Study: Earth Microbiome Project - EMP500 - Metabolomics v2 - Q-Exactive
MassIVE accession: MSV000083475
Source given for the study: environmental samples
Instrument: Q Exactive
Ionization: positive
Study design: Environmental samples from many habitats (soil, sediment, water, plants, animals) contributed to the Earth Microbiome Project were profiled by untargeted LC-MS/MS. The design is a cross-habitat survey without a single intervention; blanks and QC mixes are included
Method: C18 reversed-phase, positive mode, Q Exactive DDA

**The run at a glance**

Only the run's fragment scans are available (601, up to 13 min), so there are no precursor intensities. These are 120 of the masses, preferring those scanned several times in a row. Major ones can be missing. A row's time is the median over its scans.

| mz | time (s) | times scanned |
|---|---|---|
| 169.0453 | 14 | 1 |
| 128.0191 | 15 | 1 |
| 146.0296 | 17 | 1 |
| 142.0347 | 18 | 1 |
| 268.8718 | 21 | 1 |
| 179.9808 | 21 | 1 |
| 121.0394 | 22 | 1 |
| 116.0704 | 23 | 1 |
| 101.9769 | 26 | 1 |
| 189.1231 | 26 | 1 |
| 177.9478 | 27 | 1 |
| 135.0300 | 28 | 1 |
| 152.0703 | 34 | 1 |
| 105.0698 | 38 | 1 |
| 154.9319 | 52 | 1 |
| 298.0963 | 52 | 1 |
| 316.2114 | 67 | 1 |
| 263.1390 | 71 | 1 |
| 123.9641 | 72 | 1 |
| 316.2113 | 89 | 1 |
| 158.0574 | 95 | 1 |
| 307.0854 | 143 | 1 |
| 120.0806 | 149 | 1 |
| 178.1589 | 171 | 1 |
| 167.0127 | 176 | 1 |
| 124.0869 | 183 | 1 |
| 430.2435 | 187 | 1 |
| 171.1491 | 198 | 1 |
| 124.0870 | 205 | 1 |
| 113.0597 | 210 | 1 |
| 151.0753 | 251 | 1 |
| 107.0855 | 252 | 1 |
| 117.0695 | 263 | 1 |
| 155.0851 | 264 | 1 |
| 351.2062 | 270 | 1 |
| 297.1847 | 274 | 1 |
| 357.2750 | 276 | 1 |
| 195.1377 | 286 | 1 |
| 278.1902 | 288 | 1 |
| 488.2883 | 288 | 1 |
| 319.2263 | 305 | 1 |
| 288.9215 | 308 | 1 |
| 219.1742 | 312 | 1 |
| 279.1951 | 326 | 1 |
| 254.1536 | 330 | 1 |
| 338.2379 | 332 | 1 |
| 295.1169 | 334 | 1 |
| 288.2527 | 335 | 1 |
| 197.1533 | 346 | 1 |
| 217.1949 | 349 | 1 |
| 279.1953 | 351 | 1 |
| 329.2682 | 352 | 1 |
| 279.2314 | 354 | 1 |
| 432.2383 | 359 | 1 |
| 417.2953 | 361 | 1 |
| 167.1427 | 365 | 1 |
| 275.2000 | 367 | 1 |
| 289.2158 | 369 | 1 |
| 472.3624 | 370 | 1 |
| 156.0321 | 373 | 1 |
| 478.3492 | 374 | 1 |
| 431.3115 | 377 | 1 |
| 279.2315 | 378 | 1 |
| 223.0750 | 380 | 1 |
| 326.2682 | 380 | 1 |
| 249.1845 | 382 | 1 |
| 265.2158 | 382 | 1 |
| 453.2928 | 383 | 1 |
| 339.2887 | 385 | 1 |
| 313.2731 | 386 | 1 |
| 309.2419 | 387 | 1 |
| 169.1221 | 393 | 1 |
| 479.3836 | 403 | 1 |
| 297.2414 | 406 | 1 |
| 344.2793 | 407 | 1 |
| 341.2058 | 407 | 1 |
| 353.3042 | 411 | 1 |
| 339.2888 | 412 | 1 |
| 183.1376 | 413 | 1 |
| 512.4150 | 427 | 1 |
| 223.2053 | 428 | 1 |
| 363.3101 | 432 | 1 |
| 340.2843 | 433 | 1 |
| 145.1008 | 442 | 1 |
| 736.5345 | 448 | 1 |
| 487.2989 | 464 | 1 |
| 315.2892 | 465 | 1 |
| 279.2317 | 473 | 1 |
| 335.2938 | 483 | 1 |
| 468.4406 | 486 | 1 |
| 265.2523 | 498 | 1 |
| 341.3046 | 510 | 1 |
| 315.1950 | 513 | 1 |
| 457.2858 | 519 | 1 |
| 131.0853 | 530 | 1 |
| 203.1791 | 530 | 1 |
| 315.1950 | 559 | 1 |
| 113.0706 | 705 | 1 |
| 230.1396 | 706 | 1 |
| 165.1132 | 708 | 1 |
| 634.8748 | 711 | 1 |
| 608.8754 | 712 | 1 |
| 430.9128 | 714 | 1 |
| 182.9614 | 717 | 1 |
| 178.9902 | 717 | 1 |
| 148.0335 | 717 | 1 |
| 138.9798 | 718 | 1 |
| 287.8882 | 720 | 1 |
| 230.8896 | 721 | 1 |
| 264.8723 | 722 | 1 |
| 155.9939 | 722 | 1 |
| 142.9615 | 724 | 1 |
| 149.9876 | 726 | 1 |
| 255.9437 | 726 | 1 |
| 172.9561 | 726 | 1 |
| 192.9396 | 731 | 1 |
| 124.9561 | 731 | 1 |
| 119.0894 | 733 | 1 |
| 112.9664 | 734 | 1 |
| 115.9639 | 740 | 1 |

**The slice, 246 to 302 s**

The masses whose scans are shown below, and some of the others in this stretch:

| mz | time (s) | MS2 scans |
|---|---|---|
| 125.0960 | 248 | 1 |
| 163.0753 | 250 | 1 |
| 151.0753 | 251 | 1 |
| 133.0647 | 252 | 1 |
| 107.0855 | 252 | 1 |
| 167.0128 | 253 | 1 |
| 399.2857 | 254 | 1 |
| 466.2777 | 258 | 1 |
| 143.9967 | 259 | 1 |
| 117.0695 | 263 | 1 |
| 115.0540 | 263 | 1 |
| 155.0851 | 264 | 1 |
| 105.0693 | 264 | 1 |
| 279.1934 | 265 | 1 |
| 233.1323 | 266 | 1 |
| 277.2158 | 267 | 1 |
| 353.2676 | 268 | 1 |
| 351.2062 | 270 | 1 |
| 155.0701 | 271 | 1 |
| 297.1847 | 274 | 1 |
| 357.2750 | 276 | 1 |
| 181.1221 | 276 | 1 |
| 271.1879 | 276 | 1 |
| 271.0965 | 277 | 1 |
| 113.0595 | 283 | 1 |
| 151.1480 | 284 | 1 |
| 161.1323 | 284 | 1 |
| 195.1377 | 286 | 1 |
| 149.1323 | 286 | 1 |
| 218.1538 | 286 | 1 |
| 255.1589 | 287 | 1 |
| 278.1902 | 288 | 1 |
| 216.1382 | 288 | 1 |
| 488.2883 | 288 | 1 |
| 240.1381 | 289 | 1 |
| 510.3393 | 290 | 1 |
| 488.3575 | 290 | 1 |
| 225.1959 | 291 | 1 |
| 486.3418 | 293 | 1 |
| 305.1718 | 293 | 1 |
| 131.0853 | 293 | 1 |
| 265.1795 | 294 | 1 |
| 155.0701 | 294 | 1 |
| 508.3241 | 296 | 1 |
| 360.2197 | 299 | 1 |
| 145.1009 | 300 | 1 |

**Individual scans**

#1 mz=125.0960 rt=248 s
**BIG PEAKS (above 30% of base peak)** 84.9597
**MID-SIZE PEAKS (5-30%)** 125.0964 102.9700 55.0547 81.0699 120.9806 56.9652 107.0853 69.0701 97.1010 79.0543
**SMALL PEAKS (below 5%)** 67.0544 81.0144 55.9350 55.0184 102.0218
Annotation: Ion C8H13O+, likely [M+H]+ of C8H12O; structure open. Much of the strong signal is not assigned to this ion.

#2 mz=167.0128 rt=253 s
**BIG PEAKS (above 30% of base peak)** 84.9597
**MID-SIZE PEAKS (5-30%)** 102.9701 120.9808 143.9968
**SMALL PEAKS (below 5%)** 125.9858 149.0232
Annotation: Reads as inorganic or metal-containing ion.

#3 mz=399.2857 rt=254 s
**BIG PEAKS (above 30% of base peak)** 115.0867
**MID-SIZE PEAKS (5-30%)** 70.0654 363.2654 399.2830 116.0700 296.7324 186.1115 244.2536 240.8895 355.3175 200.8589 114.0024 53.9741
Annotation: Losses from the precursor: 2 H2O to 363.2654. Low-mass fragments fit 116.0700 C5H10NO2+, 115.0867 C5H11N2O+, 70.0654 C4H8N+. Often a marker: 70.0654 (proline immonium); isomers are possible. Ranked ion formulas (unconfirmed): C21H39N2O5+, score 0.12. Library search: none.

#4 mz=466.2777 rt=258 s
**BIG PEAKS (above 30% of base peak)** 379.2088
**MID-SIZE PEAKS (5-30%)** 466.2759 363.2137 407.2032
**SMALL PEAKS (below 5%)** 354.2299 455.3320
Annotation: Best ion formula, uncertain: C23H41NNaO7+. Another ion of the same compound would help confirm this.
Peaks:
  466.2759 = C23H41NNaO7+ precursor
  407.2032 = C20H32NaO7+ (loss of C3H9N)
  379.2088 = C19H32NaO6+ (loss of C4H9NO)
  363.2137 = C19H32NaO5+

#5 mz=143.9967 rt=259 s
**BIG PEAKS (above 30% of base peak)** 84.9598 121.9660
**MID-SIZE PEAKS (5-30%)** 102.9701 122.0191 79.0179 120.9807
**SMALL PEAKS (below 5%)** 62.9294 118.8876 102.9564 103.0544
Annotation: Reads as inorganic or metal-containing ion.

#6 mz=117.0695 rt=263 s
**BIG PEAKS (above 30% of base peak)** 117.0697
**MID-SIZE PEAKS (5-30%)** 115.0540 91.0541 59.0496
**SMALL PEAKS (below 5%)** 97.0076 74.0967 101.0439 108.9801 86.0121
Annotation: Ion formula C9H9+; adduct and structure open. This scan alone may not settle the call.

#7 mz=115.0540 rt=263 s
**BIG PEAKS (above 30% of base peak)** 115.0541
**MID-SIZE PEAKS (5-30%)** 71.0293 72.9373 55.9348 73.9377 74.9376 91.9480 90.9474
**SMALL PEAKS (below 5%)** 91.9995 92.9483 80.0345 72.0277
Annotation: Reads as inorganic or metal-containing ion. This scan alone may not settle the call.

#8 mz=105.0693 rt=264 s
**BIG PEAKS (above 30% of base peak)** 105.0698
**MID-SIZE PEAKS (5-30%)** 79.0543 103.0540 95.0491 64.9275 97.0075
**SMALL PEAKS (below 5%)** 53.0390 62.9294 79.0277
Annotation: Ion formula C8H9+; adduct and structure open. This scan alone may not settle the call.

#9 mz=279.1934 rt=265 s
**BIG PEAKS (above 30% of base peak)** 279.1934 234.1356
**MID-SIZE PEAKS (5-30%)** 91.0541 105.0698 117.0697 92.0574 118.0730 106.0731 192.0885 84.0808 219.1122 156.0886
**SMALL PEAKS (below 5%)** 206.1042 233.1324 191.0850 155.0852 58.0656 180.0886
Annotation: Ion formula C20H24N+; adduct and structure open. The selected precursor is its M+1 isotope peak.

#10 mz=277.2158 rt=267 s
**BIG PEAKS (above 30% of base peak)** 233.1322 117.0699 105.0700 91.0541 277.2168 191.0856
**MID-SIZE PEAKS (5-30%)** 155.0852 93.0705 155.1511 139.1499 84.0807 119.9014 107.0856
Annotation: Low-mass fragments fit 117.0699 C9H9+, 107.0856 C8H11+, 105.0700 C8H9+, 91.0541 C7H7+, 84.0807 C5H10N+. Often a marker: 91.0541 (benzyl or tropylium), 84.0807 (lysine or pipecolate immonium); isomers are possible. No confident formula. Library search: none.

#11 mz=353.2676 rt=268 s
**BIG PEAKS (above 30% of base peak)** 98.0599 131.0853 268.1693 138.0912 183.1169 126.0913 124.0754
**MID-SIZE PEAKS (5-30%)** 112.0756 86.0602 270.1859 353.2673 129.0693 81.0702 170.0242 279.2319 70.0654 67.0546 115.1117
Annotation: Best ion formula, uncertain: C21H37O4+. This scan alone may not settle the call.

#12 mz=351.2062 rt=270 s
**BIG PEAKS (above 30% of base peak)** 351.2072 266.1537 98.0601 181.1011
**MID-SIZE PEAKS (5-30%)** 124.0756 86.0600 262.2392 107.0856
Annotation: Best ion formula, uncertain: C22H27N2O2+.
Peaks:
  351.2072 = C22H27N2O2+ precursor
  266.1537 = C18H20NO+ (loss of C4H7NO)
  181.1011 = C14H13+
  124.0756 = C7H10NO+
  107.0856 = C8H11+
  98.0601 = C5H8NO+
  86.0600 = C4H8NO+

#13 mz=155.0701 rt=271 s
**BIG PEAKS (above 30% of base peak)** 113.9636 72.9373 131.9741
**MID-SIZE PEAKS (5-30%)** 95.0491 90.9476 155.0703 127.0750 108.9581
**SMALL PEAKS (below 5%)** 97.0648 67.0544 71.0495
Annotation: Ion formula C8H11O3+; adduct and structure open. Much of the strong signal is not assigned to this ion.

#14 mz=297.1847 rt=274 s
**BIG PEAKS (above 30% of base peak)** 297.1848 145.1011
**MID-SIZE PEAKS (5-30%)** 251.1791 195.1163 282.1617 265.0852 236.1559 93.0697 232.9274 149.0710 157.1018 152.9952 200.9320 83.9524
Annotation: Best ion formula, uncertain: C20H25O2+.
Ranked candidates for C20H26O3 [M+H-H2O]+:
  Aquilarabietic acid H, C=C(C)c1ccc2c(c1)C(O)CC1C(C)(C(=O)O)CCCC21C 0.06
  CC1=C(C(=O)O)CCC2(C)c3ccc(C(C)(C)O)cc3CCC12 0.04
  not listed 0.90
Peaks:
  297.1848 = C20H25O2+ precursor
  282.1617 = C19H22O2+•
  251.1791 = C19H23+ (loss of CH2O2)
  236.1559 = C18H20+•
  195.1163 = C15H15+
  157.1018 = C12H13+
  145.1011 = C11H13+
  93.0697 = C7H9+

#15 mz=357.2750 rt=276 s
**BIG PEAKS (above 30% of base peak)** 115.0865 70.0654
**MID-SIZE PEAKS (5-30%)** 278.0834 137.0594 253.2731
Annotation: Best ion formula, uncertain: C19H37N2O4+. This scan alone may not settle the call.
Peaks:
  137.0594 = C8H9O2+
  115.0865 = C5H11N2O+
  70.0654 = C4H8N+

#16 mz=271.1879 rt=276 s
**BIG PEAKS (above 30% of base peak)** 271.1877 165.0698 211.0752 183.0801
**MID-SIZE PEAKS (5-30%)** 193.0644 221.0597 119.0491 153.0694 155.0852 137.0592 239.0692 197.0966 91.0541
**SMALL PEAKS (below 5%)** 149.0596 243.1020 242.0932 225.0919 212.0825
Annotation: Best ion formula, uncertain: C13H28NaO4+. Another ion of the same compound would help confirm this.

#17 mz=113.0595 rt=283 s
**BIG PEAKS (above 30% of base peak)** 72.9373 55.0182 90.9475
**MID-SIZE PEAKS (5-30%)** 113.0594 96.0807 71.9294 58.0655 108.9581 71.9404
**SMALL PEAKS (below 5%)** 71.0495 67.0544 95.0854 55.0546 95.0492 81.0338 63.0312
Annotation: Ion formula C6H9O2+; adduct and structure open. This scan alone may not settle the call. Much of the strong signal is not assigned to this ion.

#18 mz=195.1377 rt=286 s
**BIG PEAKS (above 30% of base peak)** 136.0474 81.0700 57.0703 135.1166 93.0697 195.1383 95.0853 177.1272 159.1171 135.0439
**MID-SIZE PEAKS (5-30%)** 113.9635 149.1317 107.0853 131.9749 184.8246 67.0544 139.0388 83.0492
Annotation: Ion formula C12H19O2+; adduct and structure open.
Peaks:
  195.1383 = C12H19O2+ precursor
  177.1272 = C12H17O+ (loss of H2O)
  159.1171 = C12H15+ (loss of 2 H2O)
  149.1317 = C11H17+ (loss of CH2O2)
  135.1166 = C10H15+ (loss of C2H4O2)
  107.0853 = C8H11+ (loss of C4H8O2)
  95.0853 = C7H11+
  93.0697 = C7H9+
  83.0492 = C5H7O+
  81.0700 = C6H9+
  67.0544 = C5H7+
  57.0703 = C4H9+

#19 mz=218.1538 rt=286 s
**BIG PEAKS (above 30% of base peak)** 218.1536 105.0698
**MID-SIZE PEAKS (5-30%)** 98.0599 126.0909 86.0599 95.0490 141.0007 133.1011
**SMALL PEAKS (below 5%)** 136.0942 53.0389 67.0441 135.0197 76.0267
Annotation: Ion C14H20NO+, likely [M+H]+ of C14H19NO; structure open. Likely class: Benzene and substituted derivatives.
Ranked candidates for C14H19NO [M+H]+:
  1-[3-(4-methylphenyl)propyl]pyrrolidin-2-one, Cc1ccc(CCCN2CCCC2=O)cc1 0.35
  Cc1cccc(CCCN2CCCC2=O)c1 (in silico) 0.03
  not listed 0.62
Peaks:
  218.1536 = C14H20NO+ precursor
  133.1011 = C10H13+ (loss of C4H7NO)
  126.0909 = C7H12NO+ (loss of C7H8)
  105.0698 = C8H9+
  98.0599 = C5H8NO+
  95.0490 = C6H7O+
  86.0599 = C4H8NO+
  53.0389 = C4H5+

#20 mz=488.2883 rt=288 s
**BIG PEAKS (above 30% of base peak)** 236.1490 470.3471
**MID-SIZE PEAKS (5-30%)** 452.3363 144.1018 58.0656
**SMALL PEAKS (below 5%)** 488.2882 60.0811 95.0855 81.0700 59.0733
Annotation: Low-mass fragments fit 144.1018 C7H14NO2+, 58.0656 C3H8N+. No confident formula. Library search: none.

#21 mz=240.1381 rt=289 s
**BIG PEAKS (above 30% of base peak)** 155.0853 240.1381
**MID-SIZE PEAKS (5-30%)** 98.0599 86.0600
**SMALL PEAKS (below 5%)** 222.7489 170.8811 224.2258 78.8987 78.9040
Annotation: Ion C16H18NO+, likely [M+H]+ of C16H17NO; structure open. Likely class: Naphthalenes.
Ranked candidates for C16H17NO [M+H]+:
  1-(2-naphthalen-1-ylethyl)pyrrolidin-2-one, O=C1CCCN1CCc1cccc2ccccc12 0.20
  1-(2-naphthalen-2-ylethyl)pyrrolidin-2-one, O=C1CCCN1CCc1ccc2ccccc2c1 0.17
  not listed 0.63
Peaks:
  240.1381 = C16H18NO+ precursor
  155.0853 = C12H11+ (loss of C4H7NO)
  98.0599 = C5H8NO+
  86.0600 = C4H8NO+

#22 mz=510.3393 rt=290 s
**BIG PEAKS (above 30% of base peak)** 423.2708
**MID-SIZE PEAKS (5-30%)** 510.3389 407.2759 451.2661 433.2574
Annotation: Best ion formula, uncertain: C26H49NNaO7+.
Peaks:
  510.3389 = C26H49NNaO7+ precursor
  451.2661 = C23H40NaO7+ (loss of C3H9N)
  423.2708 = C22H40NaO6+ (loss of C4H9NO)
  407.2759 = C22H40NaO5+

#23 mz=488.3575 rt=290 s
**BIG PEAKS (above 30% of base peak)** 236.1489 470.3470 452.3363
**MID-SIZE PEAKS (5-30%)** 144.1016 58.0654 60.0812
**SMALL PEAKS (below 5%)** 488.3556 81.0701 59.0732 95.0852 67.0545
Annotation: Best ion formula, uncertain: C26H50NO7+.
Peaks:
  488.3556 = C26H50NO7+ precursor
  470.3470 = C26H48NO6+ (loss of H2O)
  452.3363 = C26H46NO5+ (loss of 2 H2O)
  236.1489 = C10H22NO5+
  144.1016 = C7H14NO2+
  60.0812 = C3H10N+
  58.0654 = C3H8N+

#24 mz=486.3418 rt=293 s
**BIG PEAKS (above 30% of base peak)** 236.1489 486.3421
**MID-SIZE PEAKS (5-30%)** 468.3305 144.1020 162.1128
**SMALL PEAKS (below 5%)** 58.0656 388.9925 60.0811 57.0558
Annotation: Best ion formula, uncertain: C26H48NO7+.
Peaks:
  486.3421 = C26H48NO7+ precursor
  468.3305 = C26H46NO6+ (loss of H2O)
  236.1489 = C10H22NO5+
  162.1128 = C7H16NO3+
  144.1020 = C7H14NO2+
  58.0656 = C3H8N+

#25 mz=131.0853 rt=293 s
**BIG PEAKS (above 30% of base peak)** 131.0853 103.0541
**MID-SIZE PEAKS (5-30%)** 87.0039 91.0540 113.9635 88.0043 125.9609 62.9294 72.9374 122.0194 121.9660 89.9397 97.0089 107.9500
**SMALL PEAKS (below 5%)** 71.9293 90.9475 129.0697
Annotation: Best ion formula, uncertain: C10H11+.

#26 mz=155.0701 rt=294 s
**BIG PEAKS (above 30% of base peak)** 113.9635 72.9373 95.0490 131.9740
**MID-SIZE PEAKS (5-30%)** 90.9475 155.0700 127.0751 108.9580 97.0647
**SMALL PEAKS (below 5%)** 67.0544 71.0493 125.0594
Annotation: Ion formula C8H11O3+; adduct and structure open. Much of the strong signal is not assigned to this ion.

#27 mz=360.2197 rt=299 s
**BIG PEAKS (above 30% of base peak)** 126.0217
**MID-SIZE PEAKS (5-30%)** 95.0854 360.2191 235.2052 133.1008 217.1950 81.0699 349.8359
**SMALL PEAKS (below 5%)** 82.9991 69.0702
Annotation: Ion C18H34NO4S+, likely [M+H]+ of C18H33NO4S; structure open. Likely class: Fatty Acyls.
Peaks:
  360.2191 = C18H34NO4S+ precursor
  235.2052 = C16H27O+
  217.1950 = C16H25+
  133.1008 = C10H13+
  126.0217 = C2H8NO3S+
  95.0854 = C7H11+
  81.0699 = C6H9+
  69.0702 = C5H9+

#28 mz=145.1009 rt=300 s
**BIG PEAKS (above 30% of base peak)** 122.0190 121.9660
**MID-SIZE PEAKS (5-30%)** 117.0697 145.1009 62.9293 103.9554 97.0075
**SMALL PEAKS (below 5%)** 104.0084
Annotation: Ion formula C11H13+; adduct and structure open. This scan alone may not settle the call. Much of the strong signal is not assigned to this ion.

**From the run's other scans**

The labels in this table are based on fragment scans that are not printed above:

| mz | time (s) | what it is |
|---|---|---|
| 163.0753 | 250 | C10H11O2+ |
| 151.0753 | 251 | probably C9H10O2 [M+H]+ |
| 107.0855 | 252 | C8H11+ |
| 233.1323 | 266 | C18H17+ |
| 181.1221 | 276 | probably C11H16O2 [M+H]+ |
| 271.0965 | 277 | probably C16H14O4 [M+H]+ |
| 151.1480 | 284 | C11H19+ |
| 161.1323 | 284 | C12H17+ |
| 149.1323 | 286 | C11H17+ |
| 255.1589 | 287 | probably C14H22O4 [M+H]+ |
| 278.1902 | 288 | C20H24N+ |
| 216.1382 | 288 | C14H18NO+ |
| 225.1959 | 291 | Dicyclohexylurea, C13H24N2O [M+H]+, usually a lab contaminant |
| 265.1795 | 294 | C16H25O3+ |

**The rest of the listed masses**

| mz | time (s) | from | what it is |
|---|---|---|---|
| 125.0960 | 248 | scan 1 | probably C8H12O [M+H]+ (the spectrum may be mixed) |
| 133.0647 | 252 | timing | probably [M+H-H2O]+ of the molecule that gives 151.0753 (C9H10O2) |
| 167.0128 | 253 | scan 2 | probably an inorganic or metal-containing ion |
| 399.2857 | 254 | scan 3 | no label |
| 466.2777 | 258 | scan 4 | tentatively C23H41NNaO7+ |
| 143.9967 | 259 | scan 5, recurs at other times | probably an inorganic or metal-containing ion (perhaps background, or a peak's tail) |
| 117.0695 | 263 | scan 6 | probably C9H9+ |
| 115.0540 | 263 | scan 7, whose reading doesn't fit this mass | no label |
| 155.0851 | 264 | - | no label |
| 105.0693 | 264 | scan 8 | probably C8H9+ |
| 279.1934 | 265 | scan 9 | perhaps an isotope peak of C20H24N+ |
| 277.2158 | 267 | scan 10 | no label |
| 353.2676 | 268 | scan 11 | tentatively C21H37O4+ |
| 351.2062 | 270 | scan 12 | tentatively C22H27N2O2+ |
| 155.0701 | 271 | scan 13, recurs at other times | probably C8H11O3+ (the spectrum may be mixed) (perhaps background, or a peak's tail) |
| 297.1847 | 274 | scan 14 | tentatively C20H25O2+ |
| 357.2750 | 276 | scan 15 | tentatively C19H37N2O4+ |
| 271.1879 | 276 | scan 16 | tentatively C13H28NaO4+ |
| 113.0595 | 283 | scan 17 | probably C6H9O2+ (the spectrum may be mixed) |
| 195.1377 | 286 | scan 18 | C12H19O2+ |
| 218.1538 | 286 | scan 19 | probably C14H19NO [M+H]+ |
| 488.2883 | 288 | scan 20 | no label |
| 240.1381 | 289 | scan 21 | probably C16H17NO [M+H]+ |
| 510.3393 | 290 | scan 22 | tentatively C26H49NNaO7+ |
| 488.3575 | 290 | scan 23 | tentatively C26H50NO7+ |
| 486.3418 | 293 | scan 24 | tentatively C26H48NO7+ |
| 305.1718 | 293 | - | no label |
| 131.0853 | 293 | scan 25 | tentatively C10H11+ |
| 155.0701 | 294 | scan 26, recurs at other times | probably C8H11O3+ (the spectrum may be mixed) (perhaps background, or a peak's tail) |
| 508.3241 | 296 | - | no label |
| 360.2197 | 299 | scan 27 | probably C18H33NO4S [M+H]+ |
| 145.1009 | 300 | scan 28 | probably C11H13+ (the spectrum may be mixed) |

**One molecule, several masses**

- At 251 s, 2 masses probably come from one molecule, C9H10O2: 151.0753 [M+H]+ and 133.0647 [M+H-H2O]+.